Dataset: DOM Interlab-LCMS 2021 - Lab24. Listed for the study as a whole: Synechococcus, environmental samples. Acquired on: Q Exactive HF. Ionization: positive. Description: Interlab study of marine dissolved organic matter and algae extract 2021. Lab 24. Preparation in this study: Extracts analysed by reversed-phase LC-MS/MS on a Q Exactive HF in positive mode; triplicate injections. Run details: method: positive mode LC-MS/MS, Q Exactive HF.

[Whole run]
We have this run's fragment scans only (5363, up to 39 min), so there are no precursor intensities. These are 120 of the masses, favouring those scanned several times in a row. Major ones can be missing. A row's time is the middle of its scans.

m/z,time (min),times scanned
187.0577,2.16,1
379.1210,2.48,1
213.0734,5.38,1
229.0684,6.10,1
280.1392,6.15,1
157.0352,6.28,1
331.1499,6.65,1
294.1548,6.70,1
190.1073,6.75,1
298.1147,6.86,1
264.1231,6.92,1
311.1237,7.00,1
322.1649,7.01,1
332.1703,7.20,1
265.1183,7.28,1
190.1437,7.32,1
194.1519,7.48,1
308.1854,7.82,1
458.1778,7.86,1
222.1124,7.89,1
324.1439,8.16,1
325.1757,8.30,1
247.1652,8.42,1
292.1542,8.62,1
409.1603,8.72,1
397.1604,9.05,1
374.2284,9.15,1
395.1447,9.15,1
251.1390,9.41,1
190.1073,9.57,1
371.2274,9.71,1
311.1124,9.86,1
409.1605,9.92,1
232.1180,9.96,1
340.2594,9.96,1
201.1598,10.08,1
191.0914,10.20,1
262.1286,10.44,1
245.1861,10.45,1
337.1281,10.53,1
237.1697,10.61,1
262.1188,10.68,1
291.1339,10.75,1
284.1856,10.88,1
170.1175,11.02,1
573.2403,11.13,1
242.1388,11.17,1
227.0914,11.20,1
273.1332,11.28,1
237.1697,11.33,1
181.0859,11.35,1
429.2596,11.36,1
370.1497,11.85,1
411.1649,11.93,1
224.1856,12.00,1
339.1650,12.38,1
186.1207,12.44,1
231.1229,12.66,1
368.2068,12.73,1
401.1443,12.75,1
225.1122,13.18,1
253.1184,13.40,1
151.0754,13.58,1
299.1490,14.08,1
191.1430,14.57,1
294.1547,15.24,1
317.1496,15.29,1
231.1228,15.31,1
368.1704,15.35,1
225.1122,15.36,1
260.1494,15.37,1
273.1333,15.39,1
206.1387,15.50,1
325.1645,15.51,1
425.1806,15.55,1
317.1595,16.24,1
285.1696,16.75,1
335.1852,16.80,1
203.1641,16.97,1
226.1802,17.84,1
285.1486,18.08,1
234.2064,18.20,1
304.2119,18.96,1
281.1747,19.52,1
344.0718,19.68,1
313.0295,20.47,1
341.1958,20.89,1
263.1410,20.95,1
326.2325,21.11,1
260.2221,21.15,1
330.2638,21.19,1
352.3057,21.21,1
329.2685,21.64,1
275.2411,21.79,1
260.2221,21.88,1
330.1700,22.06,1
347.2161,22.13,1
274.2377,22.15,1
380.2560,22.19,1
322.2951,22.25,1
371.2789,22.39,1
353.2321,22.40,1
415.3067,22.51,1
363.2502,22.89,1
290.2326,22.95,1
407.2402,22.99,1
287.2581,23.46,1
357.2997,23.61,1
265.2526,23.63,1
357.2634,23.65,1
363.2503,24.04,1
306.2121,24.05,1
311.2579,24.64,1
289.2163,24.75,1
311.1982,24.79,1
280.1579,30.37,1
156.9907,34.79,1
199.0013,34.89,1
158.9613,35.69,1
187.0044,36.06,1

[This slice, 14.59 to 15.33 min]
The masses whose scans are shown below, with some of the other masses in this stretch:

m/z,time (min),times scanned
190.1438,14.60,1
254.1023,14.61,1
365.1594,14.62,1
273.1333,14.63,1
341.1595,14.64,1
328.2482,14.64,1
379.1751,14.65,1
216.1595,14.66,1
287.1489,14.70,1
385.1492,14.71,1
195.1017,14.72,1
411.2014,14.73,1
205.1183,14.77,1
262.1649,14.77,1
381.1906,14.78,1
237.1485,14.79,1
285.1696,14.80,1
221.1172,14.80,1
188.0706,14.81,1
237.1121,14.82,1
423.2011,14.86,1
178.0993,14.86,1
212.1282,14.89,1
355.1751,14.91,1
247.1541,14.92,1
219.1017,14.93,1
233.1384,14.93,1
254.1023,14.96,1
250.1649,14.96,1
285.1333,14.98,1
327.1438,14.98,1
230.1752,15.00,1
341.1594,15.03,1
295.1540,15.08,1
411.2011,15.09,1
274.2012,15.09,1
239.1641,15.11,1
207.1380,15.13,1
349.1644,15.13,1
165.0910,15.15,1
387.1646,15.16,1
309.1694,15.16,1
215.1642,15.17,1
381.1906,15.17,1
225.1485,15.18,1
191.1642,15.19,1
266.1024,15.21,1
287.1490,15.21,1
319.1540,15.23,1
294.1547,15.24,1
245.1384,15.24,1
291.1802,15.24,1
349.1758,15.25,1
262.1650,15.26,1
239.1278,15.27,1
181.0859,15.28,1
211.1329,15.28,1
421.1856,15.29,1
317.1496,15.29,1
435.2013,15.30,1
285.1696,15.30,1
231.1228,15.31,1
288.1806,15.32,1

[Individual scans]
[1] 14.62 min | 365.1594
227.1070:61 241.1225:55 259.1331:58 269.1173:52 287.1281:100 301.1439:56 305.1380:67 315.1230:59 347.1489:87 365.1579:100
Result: Likely formula C19H24O7 ([M+H]+, ion C19H25O7+).
Peak formulas, by exact mass: 365.1579 C19H25O7+ (precursor); 347.1489 C19H23O6+ (loss of H2O); 315.1230 C18H19O5+; 305.1380 C17H21O5+ (loss of C2H4O2); 301.1439 C18H21O4+ (loss of CH2O2 + H2O); 287.1281 C17H19O4+ (loss of C2H6O3); 269.1173 C17H17O3+; 259.1331 C16H19O3+; 241.1225 C16H17O2+; 227.1070 C15H15O2+

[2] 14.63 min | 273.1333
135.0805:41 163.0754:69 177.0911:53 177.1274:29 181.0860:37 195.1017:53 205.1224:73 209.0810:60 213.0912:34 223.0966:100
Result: Likely formula C13H20O6 ([M+H]+, ion C13H21O6+).
Peak formulas, by exact mass: 223.0966 C12H15O4+; 209.0810 C11H13O4+; 195.1017 C11H15O3+ (loss of C2H6O3); 181.0860 C10H13O3+ (loss of C3H8O3); 177.1274 C12H17O+ (loss of CH4O5); 177.0911 C11H13O2+; 163.0754 C10H11O2+; 135.0805 C9H11O+

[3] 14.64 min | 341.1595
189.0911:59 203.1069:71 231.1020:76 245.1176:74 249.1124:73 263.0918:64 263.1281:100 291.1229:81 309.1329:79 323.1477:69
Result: Likely formula C17H24O7 ([M+H]+, ion C17H25O7+).
Peak formulas, by exact mass: 309.1329 C16H21O6+ (loss of CH4O); 291.1229 C16H19O5+; 263.1281 C15H19O4+ (loss of C2H6O3); 263.0918 C14H15O5+; 249.1124 C14H17O4+ (loss of C3H8O3); 245.1176 C15H17O3+; 231.1020 C14H15O3+; 203.1069 C13H15O2+; 189.0911 C12H13O2+

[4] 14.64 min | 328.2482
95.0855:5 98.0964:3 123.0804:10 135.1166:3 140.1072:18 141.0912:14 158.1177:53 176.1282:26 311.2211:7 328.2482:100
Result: Level 3: C18H33NO4 | [M+H]+ | CC(C)CC1NC(=O)CCCCCCCC(C)OC(=O)CC1O or isomer.
Peak formulas, by exact mass: 328.2482 C18H34NO4+ (precursor); 176.1282 C8H18NO3+; 158.1177 C8H16NO2+; 140.1072 C8H14NO+; 135.1166 C10H15+; 123.0804 C8H11O+

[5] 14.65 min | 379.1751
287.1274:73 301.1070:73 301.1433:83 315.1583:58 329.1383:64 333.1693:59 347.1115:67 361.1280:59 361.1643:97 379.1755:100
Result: Likely formula C20H26O7 ([M+H]+, ion C20H27O7+).
Peak formulas, by exact mass: 379.1755 C20H27O7+ (precursor); 361.1643 C20H25O6+ (loss of H2O); 333.1693 C19H25O5+ (loss of CH2O2); 329.1383 C19H21O5+; 301.1433 C18H21O4+ (loss of C2H6O3); 301.1070 C17H17O5+; 287.1274 C17H19O4+ (loss of C3H8O3)

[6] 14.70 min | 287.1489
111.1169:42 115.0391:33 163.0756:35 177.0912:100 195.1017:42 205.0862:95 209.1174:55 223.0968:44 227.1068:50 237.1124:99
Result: Likely formula C14H22O6 ([M+H]+, ion C14H23O6+).
Peak formulas, by exact mass: 237.1124 C13H17O4+; 223.0968 C12H15O4+; 209.1174 C12H17O3+ (loss of C2H6O3); 205.0862 C12H13O3+; 195.1017 C11H15O3+ (loss of C3H8O3); 177.0912 C11H13O2+; 115.0391 C5H7O3+; 111.1169 C8H15+

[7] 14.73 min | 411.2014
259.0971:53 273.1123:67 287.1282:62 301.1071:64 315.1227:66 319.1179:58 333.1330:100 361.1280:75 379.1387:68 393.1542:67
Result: Likely formula C21H30O8 ([M+H]+, ion C21H31O8+).

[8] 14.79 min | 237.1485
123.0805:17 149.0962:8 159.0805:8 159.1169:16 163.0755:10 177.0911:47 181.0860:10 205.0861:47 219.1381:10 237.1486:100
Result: Likely formula C14H20O3 ([M+H]+, ion C14H21O3+).
Peak formulas, by exact mass: 237.1486 C14H21O3+ (precursor); 219.1381 C14H19O2+ (loss of H2O); 181.0860 C10H13O3+ (loss of C4H8); 177.0911 C11H13O2+ (loss of C3H8O); 163.0755 C10H11O2+ (loss of C4H10O); 159.1169 C12H15+ (loss of C2H6O3); 159.0805 C11H11O+; 149.0962 C10H13O+ (loss of C4H8O2); 123.0805 C8H11O+

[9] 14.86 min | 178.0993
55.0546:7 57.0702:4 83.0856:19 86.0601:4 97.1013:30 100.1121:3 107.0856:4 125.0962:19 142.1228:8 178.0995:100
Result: Tentatively 8-chlorooctanamide, NC(=O)CCCCCCCCl (C8H16ClNO, [M+H]+). Likely class: Fatty Acyls.
Peak formulas, by exact mass: 178.0995 C8H17ClNO+ (precursor); 142.1228 C8H16NO+ (loss of HCl); 100.1121 C6H14N+ (loss of C2H3ClO); 97.1013 C7H13+ (loss of CH4ClNO); 86.0601 C4H8NO+ (loss of C4H9Cl); 83.0856 C6H11+ (loss of C2H6ClNO); 57.0702 C4H9+; 55.0546 C4H7+
Chance of each structure for C8H16ClNO [M+H]+: 8-chlorooctanamide, NC(=O)CCCCCCCCl 63%; not listed 37%

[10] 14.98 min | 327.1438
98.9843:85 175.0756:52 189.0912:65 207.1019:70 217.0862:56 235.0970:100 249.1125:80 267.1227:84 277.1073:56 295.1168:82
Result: Likely formula C16H22O7 ([M+H]+, ion C16H23O7+).
Peak formulas, by exact mass: 277.1073 C15H17O5+; 267.1227 C14H19O5+ (loss of C2H4O2); 249.1125 C14H17O4+ (loss of C2H6O3); 235.0970 C13H15O4+ (loss of C3H8O3); 217.0862 C13H13O3+; 207.1019 C12H15O3+; 189.0912 C12H13O2+; 175.0756 C11H11O2+

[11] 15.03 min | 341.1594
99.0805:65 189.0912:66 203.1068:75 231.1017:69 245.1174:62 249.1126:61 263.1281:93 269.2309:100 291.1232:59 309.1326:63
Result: Likely formula C17H24O7 ([M+H]+, ion C17H25O7+).
Peak formulas, by exact mass: 309.1326 C16H21O6+ (loss of CH4O); 291.1232 C16H19O5+; 263.1281 C15H19O4+ (loss of C2H6O3); 249.1126 C14H17O4+ (loss of C3H8O3); 245.1174 C15H17O3+; 231.1017 C14H15O3+; 203.1068 C13H15O2+; 189.0912 C12H13O2+; 99.0805 C6H11O+

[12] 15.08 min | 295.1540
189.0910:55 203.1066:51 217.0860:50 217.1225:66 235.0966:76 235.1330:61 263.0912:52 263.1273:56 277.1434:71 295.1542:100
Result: Likely formula C16H22O5 ([M+H]+, ion C16H23O5+).
Peak formulas, by exact mass: 295.1542 C16H23O5+ (precursor); 277.1434 C16H21O4+ (loss of H2O); 263.1273 C15H19O4+ (loss of CH4O); 235.1330 C14H19O3+ (loss of C2H4O2); 235.0966 C13H15O4+ (loss of C3H8O); 217.1225 C14H17O2+ (loss of C2H6O3); 217.0860 C13H13O3+; 203.1066 C13H15O2+ (loss of C3H8O3); 189.0910 C12H13O2+

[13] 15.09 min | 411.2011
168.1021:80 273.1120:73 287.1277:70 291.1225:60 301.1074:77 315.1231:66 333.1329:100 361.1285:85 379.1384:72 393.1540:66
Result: Likely formula C21H30O8 ([M+H]+, ion C21H31O8+).

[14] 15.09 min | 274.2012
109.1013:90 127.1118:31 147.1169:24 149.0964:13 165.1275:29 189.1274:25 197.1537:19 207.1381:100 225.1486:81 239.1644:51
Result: Ion formula C14H28NO4+; adduct and structure open.
Peak formulas, by exact mass: 239.1644 C14H23O3+ (loss of H2O + NH3); 225.1486 C13H21O3+; 207.1381 C13H19O2+; 197.1537 C12H21O2+ (loss of C2H7NO2); 189.1274 C13H17O+; 165.1275 C11H17O+; 149.0964 C10H13O+; 147.1169 C11H15+; 127.1118 C8H15O+; 109.1013 C8H13+

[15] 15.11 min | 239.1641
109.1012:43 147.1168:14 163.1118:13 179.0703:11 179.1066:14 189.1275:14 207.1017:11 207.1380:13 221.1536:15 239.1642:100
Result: Ion formula C14H23O3+; adduct and structure open.
Peak formulas, by exact mass: 239.1642 C14H23O3+ (precursor); 221.1536 C14H21O2+ (loss of H2O); 207.1380 C13H19O2+ (loss of CH4O); 189.1275 C13H17O+; 179.1066 C11H15O2+ (loss of C3H8O); 163.1118 C11H15O+ (loss of C3H8O2); 147.1168 C11H15+ (loss of C3H8O3); 109.1012 C8H13+

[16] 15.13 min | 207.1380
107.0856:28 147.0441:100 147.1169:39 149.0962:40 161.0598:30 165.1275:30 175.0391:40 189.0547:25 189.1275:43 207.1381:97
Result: Ion formula C13H19O2+; adduct and structure open.
Peak formulas, by exact mass: 207.1381 C13H19O2+ (precursor); 189.1275 C13H17O+ (loss of H2O); 165.1275 C11H17O+ (loss of C2H2O); 149.0962 C10H13O+ (loss of C3H6O); 147.1169 C11H15+ (loss of C2H4O2); 107.0856 C8H11+
Chance of each structure for C13H18O2 [M+H]+: 3,5,5-trimethyl-4-[(E)-3-oxobut-1-enyl]cyclohex-2-en-1-one, CC(=O)C=CC1C(C)=CC(=O)CC1(C)C 8%; 4-Oxo-b-ionone, CC(=O)C=CC1=C(C)C(=O)CCC1(C)C 3%; not listed 89%

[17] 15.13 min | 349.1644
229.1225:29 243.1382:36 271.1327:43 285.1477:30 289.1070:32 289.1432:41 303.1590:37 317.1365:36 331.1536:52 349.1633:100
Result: Ion formula C19H25O6+; adduct and structure open.
Peak formulas, by exact mass: 349.1633 C19H25O6+ (precursor); 331.1536 C19H23O5+ (loss of H2O); 303.1590 C18H23O4+ (loss of CH2O2); 289.1432 C17H21O4+ (loss of C2H4O2); 289.1070 C16H17O5+ (loss of C3H8O); 271.1327 C17H19O3+ (loss of C2H6O3); 243.1382 C16H19O2+; 229.1225 C15H17O2+

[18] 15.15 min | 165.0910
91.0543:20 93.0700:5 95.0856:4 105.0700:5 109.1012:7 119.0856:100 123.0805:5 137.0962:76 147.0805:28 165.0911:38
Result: Ion formula C10H13O2+; adduct and structure open.
Peak formulas, by exact mass: 165.0911 C10H13O2+ (precursor); 147.0805 C10H11O+ (loss of H2O); 137.0962 C9H13O+ (loss of CO); 123.0805 C8H11O+ (loss of C2H2O); 119.0856 C9H11+ (loss of CH2O2); 109.1012 C8H13+ (loss of C2O2); 105.0700 C8H9+ (loss of C2H4O2); 93.0700 C7H9+ (loss of C3H4O2); 91.0543 C7H7+ (loss of C3H6O2)

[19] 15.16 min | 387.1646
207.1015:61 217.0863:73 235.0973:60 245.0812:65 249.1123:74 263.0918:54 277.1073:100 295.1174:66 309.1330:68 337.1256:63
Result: Likely formula C18H26O9 ([M+H]+, ion C18H27O9+).
Peak formulas, by exact mass: 309.1330 C16H21O6+ (loss of C2H6O3); 295.1174 C15H19O6+ (loss of C3H8O3); 277.1073 C15H17O5+; 249.1123 C14H17O4+; 235.0973 C13H15O4+; 207.1015 C12H15O3+

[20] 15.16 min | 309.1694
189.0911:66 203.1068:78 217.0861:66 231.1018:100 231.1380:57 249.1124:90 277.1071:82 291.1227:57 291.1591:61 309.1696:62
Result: Ion formula C17H25O5+; adduct and structure open.
Peak formulas, by exact mass: 309.1696 C17H25O5+ (precursor); 291.1591 C17H23O4+ (loss of H2O); 249.1124 C14H17O4+ (loss of C3H8O); 231.1380 C15H19O2+ (loss of C2H6O3); 231.1018 C14H15O3+; 203.1068 C13H15O2+; 189.0911 C12H13O2+

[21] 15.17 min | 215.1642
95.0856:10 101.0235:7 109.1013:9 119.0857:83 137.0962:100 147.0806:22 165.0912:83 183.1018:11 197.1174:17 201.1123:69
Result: Likely formula C12H22O3 ([M+H]+, ion C12H23O3+). Some main peaks are unassigned, so the spectrum may be mixed.

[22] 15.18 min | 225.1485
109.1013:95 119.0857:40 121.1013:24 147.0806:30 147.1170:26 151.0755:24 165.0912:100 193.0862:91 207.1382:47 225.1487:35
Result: Likely formula C13H20O3 ([M+H]+, ion C13H21O3+).
Peak formulas, by exact mass: 225.1487 C13H21O3+ (precursor); 207.1382 C13H19O2+ (loss of H2O); 165.0912 C10H13O2+ (loss of C3H8O); 151.0755 C9H11O2+ (loss of C4H10O); 147.1170 C11H15+ (loss of C2H6O3); 147.0806 C10H11O+; 121.1013 C9H13+; 119.0857 C9H11+; 109.1013 C8H13+

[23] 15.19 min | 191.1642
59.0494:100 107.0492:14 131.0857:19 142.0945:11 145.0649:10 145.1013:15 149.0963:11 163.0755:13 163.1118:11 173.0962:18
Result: Likely formula C10H22O3 ([M+H]+, ion C10H23O3+).

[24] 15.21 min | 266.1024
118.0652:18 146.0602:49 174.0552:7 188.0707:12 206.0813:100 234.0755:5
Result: Likely formula C13H15NO5 ([M+H]+, ion C13H16NO5+).
Peak formulas, by exact mass: 234.0755 C12H12NO4+ (loss of CH4O); 206.0813 C11H12NO3+ (loss of C2H4O2); 188.0707 C11H10NO2+ (loss of C2H6O3); 174.0552 C10H8NO2+ (loss of C3H8O3); 146.0602 C9H8NO+; 118.0652 C8H8N+
Chance of each structure for C13H15NO5 [M+H]+: COC(=O)C(=O)NC(Cc1ccccc1)C(=O)OC 33%; not listed 67%

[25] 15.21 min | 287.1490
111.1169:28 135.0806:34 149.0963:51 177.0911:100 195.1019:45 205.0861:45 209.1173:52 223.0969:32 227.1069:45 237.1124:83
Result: Likely formula C14H22O6 ([M+H]+, ion C14H23O6+).
Peak formulas, by exact mass: 237.1124 C13H17O4+; 223.0969 C12H15O4+; 209.1173 C12H17O3+ (loss of C2H6O3); 205.0861 C12H13O3+; 195.1019 C11H15O3+ (loss of C3H8O3); 177.0911 C11H13O2+; 149.0963 C10H13O+; 135.0806 C9H11O+; 111.1169 C8H15+

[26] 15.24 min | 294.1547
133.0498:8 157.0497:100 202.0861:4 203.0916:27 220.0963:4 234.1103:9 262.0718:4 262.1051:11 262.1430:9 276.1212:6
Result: [M+NH4]+ of C12H20O7, probably Triethyl citrate, CCOC(=O)CC(O)(CC(=O)OCC)C(=O)OCC.
Peak formulas, by exact mass: 203.0916 C9H15O5+ (loss of C3H9NO2); 157.0497 C7H9O4+; 133.0498 C5H9O4+
Chance of each structure for C12H20O7 [M+NH4]+: Triethyl citrate, CCOC(=O)CC(O)(CC(=O)OCC)C(=O)OCC 82%; not listed 18%

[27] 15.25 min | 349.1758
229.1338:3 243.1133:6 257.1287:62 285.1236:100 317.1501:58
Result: Likely formula C18H24N2O5 ([M+H]+, ion C18H25N2O5+).
Peak formulas, by exact mass: 317.1501 C17H21N2O4+ (loss of CH4O); 285.1236 C16H17N2O3+; 257.1287 C15H17N2O2+ (loss of C3H8O3); 243.1133 C14H15N2O2+

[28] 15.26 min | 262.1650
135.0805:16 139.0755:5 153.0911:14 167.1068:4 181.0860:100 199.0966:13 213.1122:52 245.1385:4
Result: Ion formula C12H24NO5+; adduct and structure open.
Peak formulas, by exact mass: 213.1122 C11H17O4+; 199.0966 C10H15O4+; 181.0860 C10H13O3+; 153.0911 C9H13O2+; 139.0755 C8H11O2+; 135.0805 C9H11O+

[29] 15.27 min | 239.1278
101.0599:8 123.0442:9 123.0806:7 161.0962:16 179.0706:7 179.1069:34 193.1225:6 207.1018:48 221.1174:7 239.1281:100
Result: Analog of Methyl jasmonate (CCC=CCC1C(=O)CCC1CC(=O)OC); mass difference +13.9793, +O -H2. Likely C13H18O4, observed as [M+H]+. The link is tentative.
Peak formulas, by exact mass: 239.1281 C13H19O4+ (precursor); 221.1174 C13H17O3+ (loss of H2O); 207.1018 C12H15O3+ (loss of CH4O); 193.1225 C12H17O2+ (loss of CH2O2); 179.1069 C11H15O2+ (loss of C2H4O2); 179.0706 C10H11O3+ (loss of C3H8O); 161.0962 C11H13O+ (loss of C2H6O3); 123.0806 C8H11O+; 123.0442 C7H7O2+

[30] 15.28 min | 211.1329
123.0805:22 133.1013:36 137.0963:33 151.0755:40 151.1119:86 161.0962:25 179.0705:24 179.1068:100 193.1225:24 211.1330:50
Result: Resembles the [M+H]+ spectrum of Methyl jasmonate (CCC=CCC1C(=O)CCC1CC(=O)OC, m/z 225.1485); the precursor differs by -CH2. That gives C12H18O3 ([M+H]+). Reads as one CH2 fewer (demethylated form or lower homolog). Treat the relationship as a lead only.
Peak formulas, by exact mass: 211.1330 C12H19O3+ (precursor); 193.1225 C12H17O2+ (loss of H2O); 179.1068 C11H15O2+ (loss of CH4O); 161.0962 C11H13O+; 151.1119 C10H15O+ (loss of C2H4O2); 151.0755 C9H11O2+ (loss of C3H8O); 137.0963 C9H13O+ (loss of C3H6O2); 133.1013 C10H13+ (loss of C2H6O3); 123.0805 C8H11O+ (loss of C4H8O2)

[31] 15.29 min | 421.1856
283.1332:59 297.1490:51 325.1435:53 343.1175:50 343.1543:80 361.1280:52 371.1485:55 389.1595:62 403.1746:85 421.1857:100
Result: Likely formula C22H28O8 ([M+H]+, ion C22H29O8+).
Peak formulas, by exact mass: 421.1857 C22H29O8+ (precursor); 403.1746 C22H27O7+ (loss of H2O); 389.1595 C21H25O7+ (loss of CH4O); 371.1485 C21H23O6+; 361.1280 C19H21O7+ (loss of C3H8O); 343.1543 C20H23O5+ (loss of C2H6O3); 343.1175 C19H19O6+; 325.1435 C20H21O4+; 297.1490 C19H21O3+; 283.1332 C18H19O3+

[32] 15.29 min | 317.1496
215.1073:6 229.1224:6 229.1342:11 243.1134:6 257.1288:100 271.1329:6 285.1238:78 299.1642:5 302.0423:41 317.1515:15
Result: Likely formula C17H20N2O4 ([M+H]+, ion C17H21N2O4+).
Peak formulas, by exact mass: 317.1515 C17H21N2O4+ (precursor); 285.1238 C16H17N2O3+ (loss of CH4O); 257.1288 C15H17N2O2+ (loss of C2H4O2); 243.1134 C14H15N2O2+ (loss of C3H6O2); 229.1342 C14H17N2O+ (loss of C3H4O3); 229.1224 C15H17O2+ (loss of C2H4N2O2); 215.1073 C14H15O2+
Chance of each structure for C17H20N2O4 [M+H]+: C=CC1=C(C)C(=CC2=C(C)C(CCC(=O)OC)C(=O)N2)NC1=O (in silico) 14%; CCC1=C(C=C2NC(=O)C(C=CC(=O)OC)=C2C)NC(=O)C1C (in silico) 4%; not listed 82%

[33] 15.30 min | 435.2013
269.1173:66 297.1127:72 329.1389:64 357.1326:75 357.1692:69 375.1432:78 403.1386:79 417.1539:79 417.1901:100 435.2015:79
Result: Ion formula C23H31O8+; adduct and structure open.
Peak formulas, by exact mass: 435.2015 C23H31O8+ (precursor); 417.1901 C23H29O7+ (loss of H2O); 375.1432 C20H23O7+ (loss of C3H8O); 357.1692 C21H25O5+ (loss of C2H6O3); 357.1326 C20H21O6+; 329.1389 C19H21O5+; 269.1173 C17H17O3+

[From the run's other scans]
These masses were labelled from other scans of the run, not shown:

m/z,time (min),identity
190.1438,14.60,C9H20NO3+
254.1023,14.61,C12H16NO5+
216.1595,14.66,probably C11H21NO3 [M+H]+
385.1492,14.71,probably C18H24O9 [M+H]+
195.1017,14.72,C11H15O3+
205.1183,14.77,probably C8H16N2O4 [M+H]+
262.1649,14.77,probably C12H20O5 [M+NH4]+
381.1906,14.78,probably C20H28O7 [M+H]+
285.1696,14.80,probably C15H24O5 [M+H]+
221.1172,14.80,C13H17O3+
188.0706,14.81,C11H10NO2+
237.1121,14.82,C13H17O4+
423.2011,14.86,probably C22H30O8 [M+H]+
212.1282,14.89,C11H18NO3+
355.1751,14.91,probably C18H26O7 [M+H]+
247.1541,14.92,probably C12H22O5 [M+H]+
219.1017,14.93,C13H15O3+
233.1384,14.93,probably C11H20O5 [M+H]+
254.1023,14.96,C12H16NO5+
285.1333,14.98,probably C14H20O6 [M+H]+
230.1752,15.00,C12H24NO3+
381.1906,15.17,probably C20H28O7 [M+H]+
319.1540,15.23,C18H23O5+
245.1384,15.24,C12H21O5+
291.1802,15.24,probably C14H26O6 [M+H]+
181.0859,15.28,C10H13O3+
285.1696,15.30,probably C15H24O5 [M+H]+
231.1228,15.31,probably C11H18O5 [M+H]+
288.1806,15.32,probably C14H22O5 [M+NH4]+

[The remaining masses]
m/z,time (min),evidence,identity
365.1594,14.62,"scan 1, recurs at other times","probably C19H24O7 [M+H]+ (perhaps background, or a peak's tail)"
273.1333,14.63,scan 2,probably C13H20O6 [M+H]+
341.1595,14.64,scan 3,probably C17H24O7 [M+H]+
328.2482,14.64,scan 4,"tentatively CC(C)CC1NC(=O)CCCCCCCC(C)OC(=O)CC1O or an isomer, C18H33NO4 [M+H]+"
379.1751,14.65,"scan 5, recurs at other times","probably C20H26O7 [M+H]+ (perhaps background, or a peak's tail)"
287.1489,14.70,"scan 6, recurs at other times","probably C14H22O6 [M+H]+ (perhaps background, or a peak's tail)"
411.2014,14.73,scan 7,probably C21H30O8 [M+H]+
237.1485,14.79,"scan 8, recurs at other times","probably C14H20O3 [M+H]+ (perhaps background, or a peak's tail)"
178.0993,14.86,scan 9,"tentatively 8-chlorooctanamide, C8H16ClNO [M+H]+"
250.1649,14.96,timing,probably [M+NH4]+ of the molecule that gives 233.1384 (C11H20O5)
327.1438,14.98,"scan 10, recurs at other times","probably C16H22O7 [M+H]+ (perhaps background, or a peak's tail)"
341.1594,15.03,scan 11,probably C17H24O7 [M+H]+
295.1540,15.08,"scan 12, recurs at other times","probably C16H22O5 [M+H]+ (perhaps background, or a peak's tail)"
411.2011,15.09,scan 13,probably C21H30O8 [M+H]+
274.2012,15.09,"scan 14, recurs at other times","C14H28NO4+ (perhaps background, or a peak's tail)"
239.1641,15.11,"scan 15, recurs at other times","C14H23O3+ (perhaps background, or a peak's tail)"
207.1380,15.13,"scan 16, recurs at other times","C13H19O2+ (perhaps background, or a peak's tail)"
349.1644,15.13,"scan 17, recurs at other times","C19H25O6+ (perhaps background, or a peak's tail)"
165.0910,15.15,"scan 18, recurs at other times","C10H13O2+ (perhaps background, or a peak's tail)"
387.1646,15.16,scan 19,probably C18H26O9 [M+H]+
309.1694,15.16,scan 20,C17H25O5+
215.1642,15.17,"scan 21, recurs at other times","probably C12H22O3 [M+H]+ (the spectrum may be mixed) (perhaps background, or a peak's tail)"
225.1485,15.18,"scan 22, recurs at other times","probably C13H20O3 [M+H]+ (perhaps background, or a peak's tail)"
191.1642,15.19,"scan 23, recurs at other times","probably C10H22O3 [M+H]+ (perhaps background, or a peak's tail)"
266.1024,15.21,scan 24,probably C13H15NO5 [M+H]+
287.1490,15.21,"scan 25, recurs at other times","probably C14H22O6 [M+H]+ (perhaps background, or a peak's tail)"
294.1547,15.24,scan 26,"likely Triethyl citrate, C12H20O7 [M+NH4]+, usually a lab contaminant"
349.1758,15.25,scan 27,probably C18H24N2O5 [M+H]+
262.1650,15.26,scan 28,C12H24NO5+
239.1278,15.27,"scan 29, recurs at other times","probably C13H18O4 [M+H]+ (perhaps background, or a peak's tail)"
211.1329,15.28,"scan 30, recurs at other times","probably C12H18O3 [M+H]+ (perhaps background, or a peak's tail)"
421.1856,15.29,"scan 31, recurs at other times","probably C22H28O8 [M+H]+ (perhaps background, or a peak's tail)"
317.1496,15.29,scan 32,probably C17H20N2O4 [M+H]+
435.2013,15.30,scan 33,C23H31O8+

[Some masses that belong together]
- At 14.93 min, 2 masses probably come from one molecule, C11H20O5: 233.1384 [M+H]+ and 250.1649 [M+NH4]+.